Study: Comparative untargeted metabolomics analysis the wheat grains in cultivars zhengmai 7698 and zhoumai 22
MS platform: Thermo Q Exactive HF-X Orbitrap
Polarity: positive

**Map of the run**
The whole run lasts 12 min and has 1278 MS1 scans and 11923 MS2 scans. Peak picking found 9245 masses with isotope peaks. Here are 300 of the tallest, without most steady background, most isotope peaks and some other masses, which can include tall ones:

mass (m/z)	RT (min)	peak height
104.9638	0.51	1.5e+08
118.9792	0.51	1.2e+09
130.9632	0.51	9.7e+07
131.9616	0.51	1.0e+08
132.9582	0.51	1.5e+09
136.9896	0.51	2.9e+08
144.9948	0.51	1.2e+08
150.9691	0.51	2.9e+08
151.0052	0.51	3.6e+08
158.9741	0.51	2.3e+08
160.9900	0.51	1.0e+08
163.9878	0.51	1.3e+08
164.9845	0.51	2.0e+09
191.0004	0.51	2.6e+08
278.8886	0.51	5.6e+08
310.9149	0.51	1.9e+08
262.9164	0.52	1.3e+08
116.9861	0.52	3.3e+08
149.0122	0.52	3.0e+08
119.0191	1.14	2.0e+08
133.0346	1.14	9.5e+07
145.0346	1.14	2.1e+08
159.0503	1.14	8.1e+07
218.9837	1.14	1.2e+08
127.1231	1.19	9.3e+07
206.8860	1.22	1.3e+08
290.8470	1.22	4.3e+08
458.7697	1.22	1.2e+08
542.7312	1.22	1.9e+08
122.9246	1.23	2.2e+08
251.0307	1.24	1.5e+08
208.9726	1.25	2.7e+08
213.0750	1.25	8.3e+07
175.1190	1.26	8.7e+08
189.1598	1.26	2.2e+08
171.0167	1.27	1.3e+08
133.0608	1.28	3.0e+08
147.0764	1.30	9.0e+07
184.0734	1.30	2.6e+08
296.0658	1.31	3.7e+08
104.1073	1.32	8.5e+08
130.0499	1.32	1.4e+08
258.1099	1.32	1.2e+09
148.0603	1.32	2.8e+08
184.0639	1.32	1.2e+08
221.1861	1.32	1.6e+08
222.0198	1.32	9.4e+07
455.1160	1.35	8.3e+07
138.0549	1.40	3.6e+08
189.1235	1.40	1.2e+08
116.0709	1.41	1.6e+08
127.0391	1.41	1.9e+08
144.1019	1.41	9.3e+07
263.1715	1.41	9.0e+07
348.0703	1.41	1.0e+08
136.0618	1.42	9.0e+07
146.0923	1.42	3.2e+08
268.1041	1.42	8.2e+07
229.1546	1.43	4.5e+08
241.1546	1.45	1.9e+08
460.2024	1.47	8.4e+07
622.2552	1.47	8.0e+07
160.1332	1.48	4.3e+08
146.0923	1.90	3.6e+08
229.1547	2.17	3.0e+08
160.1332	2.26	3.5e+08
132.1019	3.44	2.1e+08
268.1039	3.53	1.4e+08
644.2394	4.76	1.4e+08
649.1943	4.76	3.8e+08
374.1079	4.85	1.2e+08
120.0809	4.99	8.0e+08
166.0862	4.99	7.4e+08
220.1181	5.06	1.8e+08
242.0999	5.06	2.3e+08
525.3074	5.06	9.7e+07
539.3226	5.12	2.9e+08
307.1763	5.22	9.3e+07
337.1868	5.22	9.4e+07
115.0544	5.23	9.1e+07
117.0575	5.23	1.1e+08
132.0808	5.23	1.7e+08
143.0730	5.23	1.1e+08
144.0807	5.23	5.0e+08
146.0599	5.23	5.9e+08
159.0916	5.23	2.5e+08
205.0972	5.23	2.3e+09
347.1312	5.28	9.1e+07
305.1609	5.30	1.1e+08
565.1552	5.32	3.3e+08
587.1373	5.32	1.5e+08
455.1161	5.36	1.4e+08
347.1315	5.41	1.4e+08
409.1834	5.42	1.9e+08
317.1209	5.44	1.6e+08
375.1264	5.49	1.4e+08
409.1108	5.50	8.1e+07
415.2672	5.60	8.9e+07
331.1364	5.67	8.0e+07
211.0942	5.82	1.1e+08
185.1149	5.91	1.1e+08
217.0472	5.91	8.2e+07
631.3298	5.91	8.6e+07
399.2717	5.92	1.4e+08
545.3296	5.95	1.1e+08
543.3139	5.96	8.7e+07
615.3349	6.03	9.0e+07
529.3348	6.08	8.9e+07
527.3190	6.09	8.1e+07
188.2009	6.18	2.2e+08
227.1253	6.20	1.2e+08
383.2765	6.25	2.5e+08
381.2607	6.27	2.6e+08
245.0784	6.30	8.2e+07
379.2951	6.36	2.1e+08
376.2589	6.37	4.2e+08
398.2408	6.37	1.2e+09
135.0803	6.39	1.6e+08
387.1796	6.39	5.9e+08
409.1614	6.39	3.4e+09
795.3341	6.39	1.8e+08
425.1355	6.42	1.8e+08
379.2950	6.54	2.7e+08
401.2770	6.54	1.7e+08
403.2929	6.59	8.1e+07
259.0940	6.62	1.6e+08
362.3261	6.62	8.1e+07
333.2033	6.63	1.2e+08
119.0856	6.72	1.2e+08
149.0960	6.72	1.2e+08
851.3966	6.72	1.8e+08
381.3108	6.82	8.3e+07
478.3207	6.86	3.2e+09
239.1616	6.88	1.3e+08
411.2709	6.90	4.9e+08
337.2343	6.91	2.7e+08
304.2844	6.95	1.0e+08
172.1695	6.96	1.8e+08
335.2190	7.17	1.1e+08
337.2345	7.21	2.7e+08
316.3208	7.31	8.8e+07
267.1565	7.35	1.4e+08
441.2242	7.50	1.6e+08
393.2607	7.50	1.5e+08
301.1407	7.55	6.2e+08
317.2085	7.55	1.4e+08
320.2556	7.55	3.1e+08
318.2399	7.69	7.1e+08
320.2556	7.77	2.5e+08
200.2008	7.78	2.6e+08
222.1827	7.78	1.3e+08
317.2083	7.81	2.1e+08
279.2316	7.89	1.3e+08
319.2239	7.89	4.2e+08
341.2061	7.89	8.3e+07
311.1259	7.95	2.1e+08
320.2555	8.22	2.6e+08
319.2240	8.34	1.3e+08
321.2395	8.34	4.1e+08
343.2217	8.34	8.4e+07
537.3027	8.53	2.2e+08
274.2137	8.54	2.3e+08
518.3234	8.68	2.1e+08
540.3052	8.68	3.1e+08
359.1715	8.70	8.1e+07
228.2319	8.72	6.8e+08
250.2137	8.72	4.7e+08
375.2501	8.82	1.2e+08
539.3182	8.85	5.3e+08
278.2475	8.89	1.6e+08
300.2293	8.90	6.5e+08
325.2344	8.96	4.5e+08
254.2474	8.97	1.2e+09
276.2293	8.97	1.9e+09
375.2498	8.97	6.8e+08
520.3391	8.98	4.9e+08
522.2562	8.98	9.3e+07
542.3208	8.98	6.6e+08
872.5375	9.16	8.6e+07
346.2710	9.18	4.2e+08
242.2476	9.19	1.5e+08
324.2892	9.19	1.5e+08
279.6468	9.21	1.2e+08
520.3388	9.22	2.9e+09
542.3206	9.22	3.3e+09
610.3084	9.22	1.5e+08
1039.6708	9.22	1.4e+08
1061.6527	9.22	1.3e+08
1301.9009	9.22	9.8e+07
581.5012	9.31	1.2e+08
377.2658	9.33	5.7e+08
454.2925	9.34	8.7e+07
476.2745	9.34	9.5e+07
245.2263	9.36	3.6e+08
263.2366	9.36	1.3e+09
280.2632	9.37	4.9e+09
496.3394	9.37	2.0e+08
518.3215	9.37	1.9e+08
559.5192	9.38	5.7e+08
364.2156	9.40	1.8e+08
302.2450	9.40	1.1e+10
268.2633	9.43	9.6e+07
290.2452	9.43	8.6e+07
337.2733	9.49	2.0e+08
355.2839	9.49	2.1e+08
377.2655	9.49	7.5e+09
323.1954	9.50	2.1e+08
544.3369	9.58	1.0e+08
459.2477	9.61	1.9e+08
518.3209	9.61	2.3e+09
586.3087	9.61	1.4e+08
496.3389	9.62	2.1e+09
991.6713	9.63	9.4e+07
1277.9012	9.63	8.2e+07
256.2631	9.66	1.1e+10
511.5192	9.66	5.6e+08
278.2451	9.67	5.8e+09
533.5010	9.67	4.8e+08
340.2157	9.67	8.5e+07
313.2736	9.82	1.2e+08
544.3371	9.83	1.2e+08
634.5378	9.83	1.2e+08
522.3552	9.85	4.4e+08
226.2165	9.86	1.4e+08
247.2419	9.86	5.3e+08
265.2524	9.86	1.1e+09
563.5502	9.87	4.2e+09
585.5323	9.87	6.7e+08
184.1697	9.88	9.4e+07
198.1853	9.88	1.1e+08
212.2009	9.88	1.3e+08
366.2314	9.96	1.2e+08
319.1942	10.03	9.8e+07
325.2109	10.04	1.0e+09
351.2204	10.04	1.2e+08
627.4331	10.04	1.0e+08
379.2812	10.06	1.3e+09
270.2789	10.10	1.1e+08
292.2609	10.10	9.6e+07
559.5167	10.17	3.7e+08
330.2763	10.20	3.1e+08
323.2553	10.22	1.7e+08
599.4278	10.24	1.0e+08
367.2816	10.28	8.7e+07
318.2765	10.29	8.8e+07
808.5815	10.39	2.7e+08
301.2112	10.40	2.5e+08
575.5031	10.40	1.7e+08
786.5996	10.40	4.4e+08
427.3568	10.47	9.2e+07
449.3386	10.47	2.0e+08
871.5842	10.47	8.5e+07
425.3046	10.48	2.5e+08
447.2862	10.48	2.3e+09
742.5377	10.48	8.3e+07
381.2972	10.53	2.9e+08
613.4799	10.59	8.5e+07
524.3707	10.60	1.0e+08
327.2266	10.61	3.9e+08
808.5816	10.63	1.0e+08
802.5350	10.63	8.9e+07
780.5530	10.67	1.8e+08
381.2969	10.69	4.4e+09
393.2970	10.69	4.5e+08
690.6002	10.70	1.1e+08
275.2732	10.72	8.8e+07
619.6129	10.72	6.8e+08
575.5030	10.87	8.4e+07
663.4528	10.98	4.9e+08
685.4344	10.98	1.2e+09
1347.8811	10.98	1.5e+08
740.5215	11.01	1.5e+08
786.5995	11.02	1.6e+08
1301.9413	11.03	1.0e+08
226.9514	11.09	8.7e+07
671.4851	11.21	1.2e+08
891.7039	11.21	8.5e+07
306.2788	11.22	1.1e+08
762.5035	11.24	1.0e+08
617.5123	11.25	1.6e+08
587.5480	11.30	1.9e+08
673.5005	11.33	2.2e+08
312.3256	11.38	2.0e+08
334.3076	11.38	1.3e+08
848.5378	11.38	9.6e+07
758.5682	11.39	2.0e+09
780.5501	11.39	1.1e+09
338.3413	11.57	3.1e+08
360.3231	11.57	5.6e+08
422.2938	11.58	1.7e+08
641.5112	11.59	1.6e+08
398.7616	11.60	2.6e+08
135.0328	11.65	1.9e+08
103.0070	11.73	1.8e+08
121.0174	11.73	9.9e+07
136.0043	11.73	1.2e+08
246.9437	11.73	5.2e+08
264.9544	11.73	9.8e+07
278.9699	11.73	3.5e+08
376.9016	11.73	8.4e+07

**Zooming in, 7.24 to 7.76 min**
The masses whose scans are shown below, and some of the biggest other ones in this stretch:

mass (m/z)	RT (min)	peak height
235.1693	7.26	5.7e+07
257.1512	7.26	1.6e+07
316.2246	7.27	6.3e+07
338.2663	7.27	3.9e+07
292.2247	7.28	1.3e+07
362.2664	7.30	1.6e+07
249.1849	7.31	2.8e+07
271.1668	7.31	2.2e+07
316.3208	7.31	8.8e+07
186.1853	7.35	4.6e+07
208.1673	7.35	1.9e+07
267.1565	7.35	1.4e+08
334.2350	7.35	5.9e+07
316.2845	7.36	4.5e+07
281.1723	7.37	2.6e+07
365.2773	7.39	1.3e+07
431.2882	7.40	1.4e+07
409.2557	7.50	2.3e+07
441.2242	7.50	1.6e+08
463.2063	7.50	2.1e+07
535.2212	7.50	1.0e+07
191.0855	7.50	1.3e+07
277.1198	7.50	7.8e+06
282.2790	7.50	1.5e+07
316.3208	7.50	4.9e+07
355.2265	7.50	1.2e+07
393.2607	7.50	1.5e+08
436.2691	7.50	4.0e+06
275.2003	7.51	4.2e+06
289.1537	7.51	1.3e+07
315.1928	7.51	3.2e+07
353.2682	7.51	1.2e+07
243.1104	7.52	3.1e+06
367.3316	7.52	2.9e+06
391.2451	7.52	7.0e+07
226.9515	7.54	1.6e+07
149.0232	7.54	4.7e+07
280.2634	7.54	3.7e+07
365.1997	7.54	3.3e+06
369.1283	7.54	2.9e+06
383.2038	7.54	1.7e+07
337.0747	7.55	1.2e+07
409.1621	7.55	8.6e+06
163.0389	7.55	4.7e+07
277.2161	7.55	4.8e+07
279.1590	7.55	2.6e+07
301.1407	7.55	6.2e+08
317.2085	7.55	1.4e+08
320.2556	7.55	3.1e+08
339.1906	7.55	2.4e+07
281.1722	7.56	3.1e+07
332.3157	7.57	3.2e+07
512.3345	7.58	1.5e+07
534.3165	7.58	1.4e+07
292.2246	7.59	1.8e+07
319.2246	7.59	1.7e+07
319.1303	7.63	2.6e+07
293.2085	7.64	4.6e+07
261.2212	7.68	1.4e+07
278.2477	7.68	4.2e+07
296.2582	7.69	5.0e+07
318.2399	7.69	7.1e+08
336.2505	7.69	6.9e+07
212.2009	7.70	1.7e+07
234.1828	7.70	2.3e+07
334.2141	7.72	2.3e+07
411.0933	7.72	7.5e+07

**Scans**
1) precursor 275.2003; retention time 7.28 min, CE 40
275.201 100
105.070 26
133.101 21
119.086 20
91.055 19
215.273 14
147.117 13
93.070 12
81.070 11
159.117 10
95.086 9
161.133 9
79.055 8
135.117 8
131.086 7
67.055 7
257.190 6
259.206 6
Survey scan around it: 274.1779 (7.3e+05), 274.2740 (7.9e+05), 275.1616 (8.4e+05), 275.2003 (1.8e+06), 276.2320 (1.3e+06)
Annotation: Ion formula C18H27O2+; adduct and structure open. Estimated probability 1.00. Likely class: Fatty Acyls.
Peaks: 67.055 C5H7+ | 79.055 C6H7+ | 81.070 C6H9+ | 91.055 C7H7+ | 93.070 C7H9+ | 95.086 C7H11+ | 105.070 C8H9+ | 119.086 C9H11+ | 131.086 C10H11+ | 133.101 C10H13+ | 135.117 C10H15+ | 147.117 C11H15+ | 159.117 C12H15+ | 161.133 C12H17+ | 257.190 C18H25O+ (loss of H2O) | 275.201 C18H27O2+ (precursor)

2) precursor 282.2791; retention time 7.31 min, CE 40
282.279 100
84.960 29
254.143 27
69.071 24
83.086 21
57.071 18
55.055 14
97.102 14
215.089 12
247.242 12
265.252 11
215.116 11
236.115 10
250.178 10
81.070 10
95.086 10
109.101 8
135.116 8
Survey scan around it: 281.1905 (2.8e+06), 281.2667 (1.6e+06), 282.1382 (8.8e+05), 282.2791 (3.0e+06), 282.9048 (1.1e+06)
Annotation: Ion formula C18H36NO+; adduct and structure open. Estimated probability 0.99. Likely class: Fatty Acyls. The spectrum may be mixed.
Peaks: 55.055 C4H7+ | 57.071 C4H9+ | 69.071 C5H9+ | 81.070 C6H9+ | 83.086 C6H11+ | 95.086 C7H11+ | 97.102 C7H13+ | 109.101 C8H13+ | 135.116 C10H15+ | 247.242 C18H31+ (loss of H2O + NH3) | 265.252 C18H33O+ (loss of NH3) | 282.279 C18H36NO+ (precursor)

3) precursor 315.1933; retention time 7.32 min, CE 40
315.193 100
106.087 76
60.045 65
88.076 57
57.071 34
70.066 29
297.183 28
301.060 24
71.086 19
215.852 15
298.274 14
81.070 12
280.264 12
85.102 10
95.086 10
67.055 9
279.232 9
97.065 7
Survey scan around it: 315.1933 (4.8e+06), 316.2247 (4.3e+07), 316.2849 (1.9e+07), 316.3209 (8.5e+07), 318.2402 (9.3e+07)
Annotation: Mass differences fit H2O to 297.183. Small ions: 106.087 C4H12NO2+, 97.065 C6H9O+, 95.086 C7H11+, 88.076 C4H10NO+, 85.102 C6H13+, 81.070 C6H9+, 71.086 C5H11+, 70.066 C4H8N+, 67.055 C5H7+, 60.045 C2H6NO+, 57.071 C4H9+. Often a marker: 70.066 (proline immonium); isomers are possible.

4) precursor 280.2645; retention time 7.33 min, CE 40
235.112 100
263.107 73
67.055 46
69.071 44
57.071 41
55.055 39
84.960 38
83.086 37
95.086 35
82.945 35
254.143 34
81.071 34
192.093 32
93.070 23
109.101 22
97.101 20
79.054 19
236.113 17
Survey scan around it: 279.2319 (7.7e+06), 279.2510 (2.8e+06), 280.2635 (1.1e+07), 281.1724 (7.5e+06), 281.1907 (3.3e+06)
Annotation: Ion formula C18H34NO+; adduct and structure open. This scan alone may not settle the call. Much of the strong signal is not assigned to this ion.

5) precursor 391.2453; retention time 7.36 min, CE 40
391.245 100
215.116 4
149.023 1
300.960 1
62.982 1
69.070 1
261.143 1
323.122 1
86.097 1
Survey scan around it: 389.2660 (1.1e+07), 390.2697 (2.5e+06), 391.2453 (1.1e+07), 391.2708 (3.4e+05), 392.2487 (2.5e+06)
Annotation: Small ions: 86.097 C5H12N+, 69.070 C5H9+.

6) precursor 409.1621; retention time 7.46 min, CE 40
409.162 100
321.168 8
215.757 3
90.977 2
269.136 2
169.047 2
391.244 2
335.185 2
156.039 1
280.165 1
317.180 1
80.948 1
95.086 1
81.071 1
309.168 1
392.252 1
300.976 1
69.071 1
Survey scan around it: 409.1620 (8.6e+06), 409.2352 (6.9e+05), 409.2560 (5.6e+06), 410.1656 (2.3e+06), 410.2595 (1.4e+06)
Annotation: Best ion formula, uncertain: C22H26NaO6+. This scan alone may not settle the call.

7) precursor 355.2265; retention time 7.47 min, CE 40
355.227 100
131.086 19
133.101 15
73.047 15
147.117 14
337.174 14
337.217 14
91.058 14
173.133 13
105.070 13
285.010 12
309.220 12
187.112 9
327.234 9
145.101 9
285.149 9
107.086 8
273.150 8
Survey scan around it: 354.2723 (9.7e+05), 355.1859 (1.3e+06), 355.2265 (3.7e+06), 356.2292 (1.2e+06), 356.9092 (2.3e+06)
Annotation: Ion formula C23H31O3+; adduct and structure open. Estimated probability 0.99.
Peaks: 105.070 C8H9+ | 107.086 C8H11+ | 131.086 C10H11+ | 133.101 C10H13+ | 145.101 C11H13+ | 147.117 C11H15+ | 173.133 C13H17+ | 187.112 C13H15O+ | 273.150 C17H21O3+ (loss of C6H10) | 285.149 C18H21O3+ (loss of C5H10) | 327.234 C22H31O2+ (loss of CO) | 337.217 C23H29O2+ (loss of H2O) | 355.227 C23H31O3+ (precursor)

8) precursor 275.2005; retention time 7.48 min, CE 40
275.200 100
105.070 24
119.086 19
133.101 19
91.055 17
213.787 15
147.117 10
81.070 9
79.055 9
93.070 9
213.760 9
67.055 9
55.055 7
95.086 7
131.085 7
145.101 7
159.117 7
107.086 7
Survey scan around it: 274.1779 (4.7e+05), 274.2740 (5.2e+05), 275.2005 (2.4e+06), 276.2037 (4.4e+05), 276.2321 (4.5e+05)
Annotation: Ion formula C18H27O2+; adduct and structure open. Estimated probability 1.00. Likely class: Fatty Acyls.
Peaks: 55.055 C4H7+ | 67.055 C5H7+ | 79.055 C6H7+ | 81.070 C6H9+ | 91.055 C7H7+ | 93.070 C7H9+ | 95.086 C7H11+ | 105.070 C8H9+ | 107.086 C8H11+ | 119.086 C9H11+ | 131.085 C10H11+ | 133.101 C10H13+ | 145.101 C11H13+ | 147.117 C11H15+ | 159.117 C12H15+ | 275.200 C18H27O2+ (precursor)

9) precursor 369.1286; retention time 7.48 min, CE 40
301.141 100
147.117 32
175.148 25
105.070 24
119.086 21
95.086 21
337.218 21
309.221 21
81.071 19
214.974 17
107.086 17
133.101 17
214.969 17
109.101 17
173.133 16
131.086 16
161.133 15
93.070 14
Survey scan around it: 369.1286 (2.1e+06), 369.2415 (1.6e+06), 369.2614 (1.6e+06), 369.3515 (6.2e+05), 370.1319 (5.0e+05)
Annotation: Best ion formula, uncertain: C16H21N2O8+. The call may need more than this one scan. Estimated probability 0.78. The spectrum may be mixed.
Peaks: 81.071 C6H9+ | 93.070 C7H9+ | 95.086 C7H11+ | 105.070 C8H9+ | 107.086 C8H11+ | 109.101 C8H13+ | 119.086 C9H11+ | 131.086 C10H11+ | 133.101 C10H13+ | 147.117 C11H15+ | 161.133 C12H17+ | 173.133 C13H17+ | 175.148 C13H19+

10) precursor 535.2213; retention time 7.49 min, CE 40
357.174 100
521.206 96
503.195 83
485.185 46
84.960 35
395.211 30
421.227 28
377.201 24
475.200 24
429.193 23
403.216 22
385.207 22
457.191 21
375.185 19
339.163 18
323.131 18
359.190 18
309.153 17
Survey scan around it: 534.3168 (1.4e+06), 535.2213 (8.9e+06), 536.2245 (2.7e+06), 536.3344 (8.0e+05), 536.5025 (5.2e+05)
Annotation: Mass differences fit CH4O to 503.195, C2H4O2 to 475.200, C6H8O6 to 359.190. Candidate ion formulas, none certain: C24H39O11S+, score 0.68. The first would be C24H38O11S as [M+H]+. If C24H39O11S+: assigned product ions: 521.206 C23H37O11S+, 503.195 C23H35O10S+, 485.185 C23H33O9S+, 475.200 C22H35O9S+, 457.191 C22H33O8S+, 429.193 C24H29O7+, 421.227 C20H37O7S+, 403.216 C20H35O6S+, 395.211 C18H35O7S+, 377.201 C18H33O6S+, 375.185 C18H31O6S+, 359.190 C18H31O5S+, 357.174 C18H29O5S+, 339.163 C18H27O4S+, 323.131 C17H23O4S+, 309.153 C17H25O3S+.

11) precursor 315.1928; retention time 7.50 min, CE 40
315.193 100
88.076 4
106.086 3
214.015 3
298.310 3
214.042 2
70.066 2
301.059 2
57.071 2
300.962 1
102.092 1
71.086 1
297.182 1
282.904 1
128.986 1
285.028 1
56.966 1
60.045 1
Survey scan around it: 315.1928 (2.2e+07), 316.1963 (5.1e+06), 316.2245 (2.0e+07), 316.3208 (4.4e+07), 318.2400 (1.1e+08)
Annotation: Mass differences fit H2O to 297.182. Small ions: 106.086 C4H12NO2+, 102.092 C5H12NO+, 88.076 C4H10NO+, 71.086 C5H11+, 70.066 C4H8N+, 60.045 C2H6NO+, 57.071 C4H9+. Often a marker: 70.066 (proline immonium); isomers are possible.

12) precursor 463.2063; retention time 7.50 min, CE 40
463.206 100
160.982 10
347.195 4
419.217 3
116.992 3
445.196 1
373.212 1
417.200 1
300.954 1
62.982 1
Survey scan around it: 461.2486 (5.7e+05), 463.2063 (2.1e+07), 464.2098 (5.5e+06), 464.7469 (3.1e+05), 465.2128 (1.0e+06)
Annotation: Mass differences fit H2O to 445.196, CO2 to 419.217.

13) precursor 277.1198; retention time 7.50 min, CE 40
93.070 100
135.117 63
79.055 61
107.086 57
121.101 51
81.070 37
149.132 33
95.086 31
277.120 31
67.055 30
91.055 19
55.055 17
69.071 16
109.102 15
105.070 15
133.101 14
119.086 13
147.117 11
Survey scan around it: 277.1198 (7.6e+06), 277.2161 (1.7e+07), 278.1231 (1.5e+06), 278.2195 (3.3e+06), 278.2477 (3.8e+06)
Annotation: Best ion formula, uncertain: C14H17N2O4+. Estimated probability 0.55. The spectrum may be mixed.
Peaks: 55.055 C4H7+ | 67.055 C5H7+ | 69.071 C5H9+ | 79.055 C6H7+ | 81.070 C6H9+ | 91.055 C7H7+ | 93.070 C7H9+ | 95.086 C7H11+ | 105.070 C8H9+ | 107.086 C8H11+ | 109.102 C8H13+ | 119.086 C9H11+ | 121.101 C9H13+ | 133.101 C10H13+ | 135.117 C10H15+ | 147.117 C11H15+ | 149.132 C11H17+ | 277.120 C14H17N2O4+ (precursor)

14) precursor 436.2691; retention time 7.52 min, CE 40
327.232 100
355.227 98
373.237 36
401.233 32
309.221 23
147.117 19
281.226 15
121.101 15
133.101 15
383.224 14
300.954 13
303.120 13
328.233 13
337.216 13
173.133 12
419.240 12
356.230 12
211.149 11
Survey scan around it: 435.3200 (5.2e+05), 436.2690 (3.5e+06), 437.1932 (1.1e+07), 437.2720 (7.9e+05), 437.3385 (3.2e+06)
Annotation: Ion C24H38NO6+, likely [M+NH4]+ of C24H34O6; structure open. Estimated probability 0.95.
Peaks: 121.101 C9H13+ | 133.101 C10H13+ | 147.117 C11H15+ | 173.133 C13H17+ | 211.149 C16H19+ | 281.226 C21H29+ | 309.221 C22H29O+ | 327.232 C22H31O2+ | 337.216 C23H29O2+ | 355.227 C23H31O3+ | 373.237 C23H33O4+ (loss of CH5NO2) | 383.224 C24H31O4+ (loss of 2 H2O + NH3) | 401.233 C24H33O5+ (loss of H2O + NH3)
Candidates for C24H34O6 [M+NH4]+, with the chance of each: CC(C)C1=CC23CCC4C(C)(C(=O)O)CCCC4(C)C2CC1C(C(=O)O)C3C(=O)O (0.36) | CC(C)C1=CC23CCC4C(C)(C(=O)O)CCCC4(C)C2CC1C(OC=O)C3C(=O)O (0.06) | CC(C)C12C=C3C(CC4C(C)(C(=O)O)CCCC4(C)C3CC1)C(C(=O)O)C2C(=O)O (0.04) | something else (0.54)

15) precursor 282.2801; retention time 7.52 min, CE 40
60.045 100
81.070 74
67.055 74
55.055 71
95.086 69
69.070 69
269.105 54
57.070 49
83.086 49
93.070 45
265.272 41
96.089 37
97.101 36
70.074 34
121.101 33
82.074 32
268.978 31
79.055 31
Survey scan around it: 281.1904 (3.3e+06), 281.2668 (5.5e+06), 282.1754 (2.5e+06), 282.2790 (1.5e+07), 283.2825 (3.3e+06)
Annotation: Best ion formula, uncertain: C18H36NO+. Estimated probability 0.81.
Peaks: 55.055 C4H7+ | 57.070 C4H9+ | 60.045 C2H6NO+ | 67.055 C5H7+ | 69.070 C5H9+ | 79.055 C6H7+ | 81.070 C6H9+ | 83.086 C6H11+ | 93.070 C7H9+ | 95.086 C7H11+ | 97.101 C7H13+ | 121.101 C9H13+
Candidates for C18H35NO [M+H]+, with the chance of each: 2-aminooctadeca-4,8-dien-1-ol, CCCCCCCCCC=CCCC=CCC(N)CO (0.31) | something else (0.69)

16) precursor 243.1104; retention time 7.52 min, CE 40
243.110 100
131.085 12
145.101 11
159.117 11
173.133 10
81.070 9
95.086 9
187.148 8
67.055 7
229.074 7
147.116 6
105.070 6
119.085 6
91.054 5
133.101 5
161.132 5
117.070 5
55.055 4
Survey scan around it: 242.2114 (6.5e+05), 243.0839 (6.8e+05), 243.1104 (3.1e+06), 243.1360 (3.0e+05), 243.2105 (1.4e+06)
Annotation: Tentatively O=c1cccc2n1CC1CC2CN(CO)C1 (C12H16N2O2, [M+Na]+). This ion alone may not settle the call. Estimated probability 0.62.
Peaks: 55.055 C4H7+ | 67.055 C5H7+ | 81.070 C6H9+ | 91.054 C7H7+ | 95.086 C7H11+ | 105.070 C8H9+ | 117.070 C9H9+ | 119.085 C9H11+ | 131.085 C10H11+ | 133.101 C10H13+ | 145.101 C11H13+ (loss of CH3N2NaO2) | 147.116 C11H15+ (loss of CHN2NaO2) | 159.117 C12H15+ (loss of HN2NaO2) | 243.110 C12H16N2NaO2+ (precursor)

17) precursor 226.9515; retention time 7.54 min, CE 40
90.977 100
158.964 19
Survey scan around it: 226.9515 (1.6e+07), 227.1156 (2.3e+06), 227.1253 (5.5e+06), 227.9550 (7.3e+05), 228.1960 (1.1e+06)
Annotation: Reads as salt cluster ion. Estimated probability 0.65.

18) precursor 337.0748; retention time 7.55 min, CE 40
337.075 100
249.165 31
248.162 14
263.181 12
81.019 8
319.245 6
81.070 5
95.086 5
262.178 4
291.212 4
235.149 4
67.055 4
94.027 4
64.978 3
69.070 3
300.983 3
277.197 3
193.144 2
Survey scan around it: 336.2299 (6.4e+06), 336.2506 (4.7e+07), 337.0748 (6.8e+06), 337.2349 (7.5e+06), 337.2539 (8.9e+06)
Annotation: Small ions: 95.086 C7H11+, 81.070 C6H9+, 69.070 C5H9+, 67.055 C5H7+. The spectrum may be mixed.

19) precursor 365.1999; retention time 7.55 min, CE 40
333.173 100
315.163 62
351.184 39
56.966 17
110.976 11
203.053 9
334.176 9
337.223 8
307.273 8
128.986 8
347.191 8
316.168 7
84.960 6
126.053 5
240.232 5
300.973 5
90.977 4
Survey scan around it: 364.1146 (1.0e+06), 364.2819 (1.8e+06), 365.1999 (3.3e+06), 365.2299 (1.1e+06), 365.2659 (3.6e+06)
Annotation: Candidate ion formulas, none certain: C17H33O6S+, score 0.14. The spectrum may be mixed.

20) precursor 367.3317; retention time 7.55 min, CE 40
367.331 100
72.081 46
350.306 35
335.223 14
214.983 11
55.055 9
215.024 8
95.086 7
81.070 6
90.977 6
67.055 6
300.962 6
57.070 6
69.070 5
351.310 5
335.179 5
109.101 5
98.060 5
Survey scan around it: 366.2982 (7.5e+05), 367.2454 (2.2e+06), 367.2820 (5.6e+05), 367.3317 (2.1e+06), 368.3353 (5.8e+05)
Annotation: Ion C22H43N2O2+, likely [M+H]+ of C22H42N2O2; structure open. Estimated probability 0.88. The spectrum may be mixed.
Peaks: 55.055 C4H7+ | 57.070 C4H9+ | 67.055 C5H7+ | 69.070 C5H9+ | 72.081 C4H10N+ | 81.070 C6H9+ | 95.086 C7H11+ | 98.060 C5H8NO+ | 109.101 C8H13+ | 350.306 C22H40NO2+ (loss of NH3) | 367.331 C22H43N2O2+ (precursor)

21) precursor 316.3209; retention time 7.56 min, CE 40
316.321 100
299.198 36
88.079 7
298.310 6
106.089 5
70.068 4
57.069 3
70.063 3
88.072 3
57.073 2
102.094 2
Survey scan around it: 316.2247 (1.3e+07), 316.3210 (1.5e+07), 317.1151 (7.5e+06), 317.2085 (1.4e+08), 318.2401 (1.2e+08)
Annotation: Ion formula C19H42NO2+; adduct and structure open. This scan alone may not settle the call. The spectrum may be mixed.

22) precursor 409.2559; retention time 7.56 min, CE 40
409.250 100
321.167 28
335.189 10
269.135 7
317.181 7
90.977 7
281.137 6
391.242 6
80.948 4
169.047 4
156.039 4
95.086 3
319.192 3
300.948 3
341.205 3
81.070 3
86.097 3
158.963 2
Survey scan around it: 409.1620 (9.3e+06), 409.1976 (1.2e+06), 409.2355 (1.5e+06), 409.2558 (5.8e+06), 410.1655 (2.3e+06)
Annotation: [M+Na]+ of C21H38O6; a weak lead is Tricaproin (C6:0), CCCCCC(=O)OCC(COC(=O)CCCCC)OC(=O)CCCCC or something close to it. The call may need more than this one scan. Estimated probability 0.57. The spectrum may be mixed.
Peaks: 81.070 C6H9+ | 95.086 C7H11+ | 169.047 C6H10NaO4+ | 269.135 C12H22NaO5+ | 281.137 C13H22NaO5+ | 321.167 C16H26NaO5+ (loss of C5H12O)
Candidates for C21H38O6 [M+Na]+, with the chance of each: Tricaproin (C6:0), CCCCCC(=O)OCC(COC(=O)CCCCC)OC(=O)CCCCC (0.39) | 2,3-bis(2-ethylbutanoyloxy)propyl 2-ethylbutanoate, CCC(CC)C(=O)OCC(COC(=O)C(CC)CC)OC(=O)C(CC)CC (0.04) | 2,3-bis(2-methylpentanoyloxy)propyl 2-methylpentanoate, CCCC(C)C(=O)OCC(COC(=O)C(C)CCC)OC(=O)C(C)CCC (0.04) | something else (0.53)

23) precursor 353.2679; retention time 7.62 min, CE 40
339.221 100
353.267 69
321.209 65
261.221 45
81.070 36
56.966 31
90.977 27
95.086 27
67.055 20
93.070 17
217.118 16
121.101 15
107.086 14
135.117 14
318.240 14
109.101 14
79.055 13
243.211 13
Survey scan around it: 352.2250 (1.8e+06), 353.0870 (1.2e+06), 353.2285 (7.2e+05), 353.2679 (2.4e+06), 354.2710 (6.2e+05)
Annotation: Best ion formula, uncertain: C21H37O4+. The spectrum may be mixed.

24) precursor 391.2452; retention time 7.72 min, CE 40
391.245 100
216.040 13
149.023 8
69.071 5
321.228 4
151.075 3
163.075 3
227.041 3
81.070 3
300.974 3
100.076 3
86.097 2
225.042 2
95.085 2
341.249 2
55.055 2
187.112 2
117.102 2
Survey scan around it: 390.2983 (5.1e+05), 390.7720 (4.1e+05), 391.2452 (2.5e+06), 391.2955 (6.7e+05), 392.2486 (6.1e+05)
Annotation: Small ions: 117.102 C5H13N2O+, 100.076 C5H10NO+, 95.085 C7H11+, 86.097 C5H12N+, 81.070 C6H9+, 69.071 C5H9+, 55.055 C4H7+. Often a marker: 86.097 (leucine or isoleucine immonium); isomers are possible.

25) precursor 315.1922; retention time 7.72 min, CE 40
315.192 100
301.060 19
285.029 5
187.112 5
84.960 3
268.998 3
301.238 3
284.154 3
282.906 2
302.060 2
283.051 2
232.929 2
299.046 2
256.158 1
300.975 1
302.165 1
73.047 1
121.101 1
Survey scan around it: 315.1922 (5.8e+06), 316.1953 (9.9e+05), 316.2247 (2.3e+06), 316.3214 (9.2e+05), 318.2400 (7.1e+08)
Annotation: Small ions: 121.101 C9H13+.

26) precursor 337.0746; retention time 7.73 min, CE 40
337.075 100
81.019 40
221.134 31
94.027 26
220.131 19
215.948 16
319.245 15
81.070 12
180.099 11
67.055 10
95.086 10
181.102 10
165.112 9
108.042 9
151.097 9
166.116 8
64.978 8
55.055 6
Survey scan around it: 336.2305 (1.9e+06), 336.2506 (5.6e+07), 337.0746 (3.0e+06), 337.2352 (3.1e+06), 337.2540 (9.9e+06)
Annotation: Small ions: 95.086 C7H11+, 81.070 C6H9+, 67.055 C5H7+, 55.055 C4H7+. The spectrum may be mixed.

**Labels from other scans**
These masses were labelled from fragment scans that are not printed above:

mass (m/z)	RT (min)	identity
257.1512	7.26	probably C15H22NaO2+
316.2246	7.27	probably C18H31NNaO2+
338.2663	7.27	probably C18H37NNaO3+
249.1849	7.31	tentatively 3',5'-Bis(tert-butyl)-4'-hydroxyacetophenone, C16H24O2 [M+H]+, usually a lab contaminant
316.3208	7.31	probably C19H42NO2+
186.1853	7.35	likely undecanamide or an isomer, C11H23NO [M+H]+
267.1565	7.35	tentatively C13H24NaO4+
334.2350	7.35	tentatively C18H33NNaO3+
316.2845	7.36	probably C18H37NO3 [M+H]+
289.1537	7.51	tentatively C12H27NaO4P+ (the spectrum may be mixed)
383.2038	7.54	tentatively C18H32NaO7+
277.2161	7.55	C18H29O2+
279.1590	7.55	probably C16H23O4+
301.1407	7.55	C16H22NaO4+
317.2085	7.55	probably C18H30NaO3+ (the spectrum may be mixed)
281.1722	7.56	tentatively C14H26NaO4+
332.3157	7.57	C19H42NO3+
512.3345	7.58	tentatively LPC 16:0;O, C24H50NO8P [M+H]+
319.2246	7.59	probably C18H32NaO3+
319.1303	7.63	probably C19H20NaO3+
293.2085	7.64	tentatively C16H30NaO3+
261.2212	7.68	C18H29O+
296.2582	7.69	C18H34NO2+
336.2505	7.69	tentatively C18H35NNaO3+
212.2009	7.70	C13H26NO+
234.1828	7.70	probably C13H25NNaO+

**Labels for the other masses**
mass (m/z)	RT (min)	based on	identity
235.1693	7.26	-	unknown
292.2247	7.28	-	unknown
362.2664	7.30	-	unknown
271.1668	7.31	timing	probably [M+Na]+ of the molecule that gives 249.1849 (tentatively 3',5'-Bis(tert-butyl)-4'-hydroxyacetophenone), usually a lab contaminant
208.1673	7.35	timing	probably [M+Na]+ of the molecule that gives 186.1853 (likely undecanamide or an isomer)
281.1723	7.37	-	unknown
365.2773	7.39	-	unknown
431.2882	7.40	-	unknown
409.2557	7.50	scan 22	tentatively Tricaproin (C6:0) or an isomer, C21H38O6 [M+Na]+ (the spectrum may be mixed), often an added standard
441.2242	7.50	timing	probably [M+Na]+ of the molecule that gives 436.2691 (C24H34O6)
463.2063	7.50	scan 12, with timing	probably [M+2Na-H]+ of the molecule that gives 436.2691 (C24H34O6)
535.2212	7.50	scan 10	unknown
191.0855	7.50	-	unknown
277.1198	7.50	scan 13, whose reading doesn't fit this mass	unknown
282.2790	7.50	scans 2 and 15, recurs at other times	C18H36NO+ (the spectrum may be mixed) (perhaps background, or a peak's tail)
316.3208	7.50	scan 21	probably C19H42NO2+ (the spectrum may be mixed)
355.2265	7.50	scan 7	C23H31O3+
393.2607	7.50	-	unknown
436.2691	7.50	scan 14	probably C24H34O6 [M+NH4]+
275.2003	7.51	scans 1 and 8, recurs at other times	C18H27O2+ (perhaps background, or a peak's tail)
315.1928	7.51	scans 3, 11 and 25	unknown
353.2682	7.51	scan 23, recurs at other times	tentatively C21H37O4+ (the spectrum may be mixed) (perhaps background, or a peak's tail)
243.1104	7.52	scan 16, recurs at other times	tentatively O=c1cccc2n1CC1CC2CN(CO)C1, C12H16N2O2 [M+Na]+ (perhaps background, or a peak's tail)
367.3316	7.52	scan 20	probably C22H42N2O2 [M+H]+ (the spectrum may be mixed)
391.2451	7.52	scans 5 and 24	unknown
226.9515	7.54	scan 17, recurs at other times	probably a salt cluster ion (perhaps background, or a peak's tail)
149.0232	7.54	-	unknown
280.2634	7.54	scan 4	probably C18H34NO+ (the spectrum may be mixed)
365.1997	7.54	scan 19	unknown
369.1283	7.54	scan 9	tentatively C16H21N2O8+ (the spectrum may be mixed)
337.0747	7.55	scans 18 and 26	unknown
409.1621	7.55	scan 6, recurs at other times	tentatively C22H26NaO6+ (perhaps background, or a peak's tail)
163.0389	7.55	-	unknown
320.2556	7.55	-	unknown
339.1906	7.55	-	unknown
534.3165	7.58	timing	probably [M+Na]+ of the molecule that gives 512.3345 (tentatively LPC 16:0;O)
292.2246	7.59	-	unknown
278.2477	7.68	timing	probably [M+H-H2O]+ of the molecule that gives 296.2582 (C18H33NO2)
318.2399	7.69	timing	probably [M+Na]+ of the molecule that gives 296.2582 (C18H33NO2)
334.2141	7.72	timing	probably [M+K]+ of the molecule that gives 296.2582 (C18H33NO2)
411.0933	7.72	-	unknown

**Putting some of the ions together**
- At 7.31 min, 2 masses probably come from one molecule, tentatively 3',5'-Bis(tert-butyl)-4'-hydroxyacetophenone (C16H24O2), usually a lab contaminant: 249.1849 [M+H]+ and 271.1668 [M+Na]+.
- At 7.35 min, 2 masses probably come from one molecule, likely undecanamide or an isomer (C11H23NO): 186.1853 [M+H]+ and 208.1673 [M+Na]+.
- At 7.50 min, 3 masses probably come from one molecule, C24H34O6: 436.2691 [M+NH4]+, 441.2242 [M+Na]+ and 463.2063 [M+2Na-H]+.
- At 7.58 min, 2 masses probably come from one molecule, tentatively LPC 16:0;O (C24H50NO8P): 512.3345 [M+H]+ and 534.3165 [M+Na]+.
- At 7.69 min, 4 masses probably come from one molecule, C18H33NO2: 296.2582 [M+H]+, 318.2399 [M+Na]+, 334.2141 [M+K]+ and 278.2477 [M+H-H2O]+.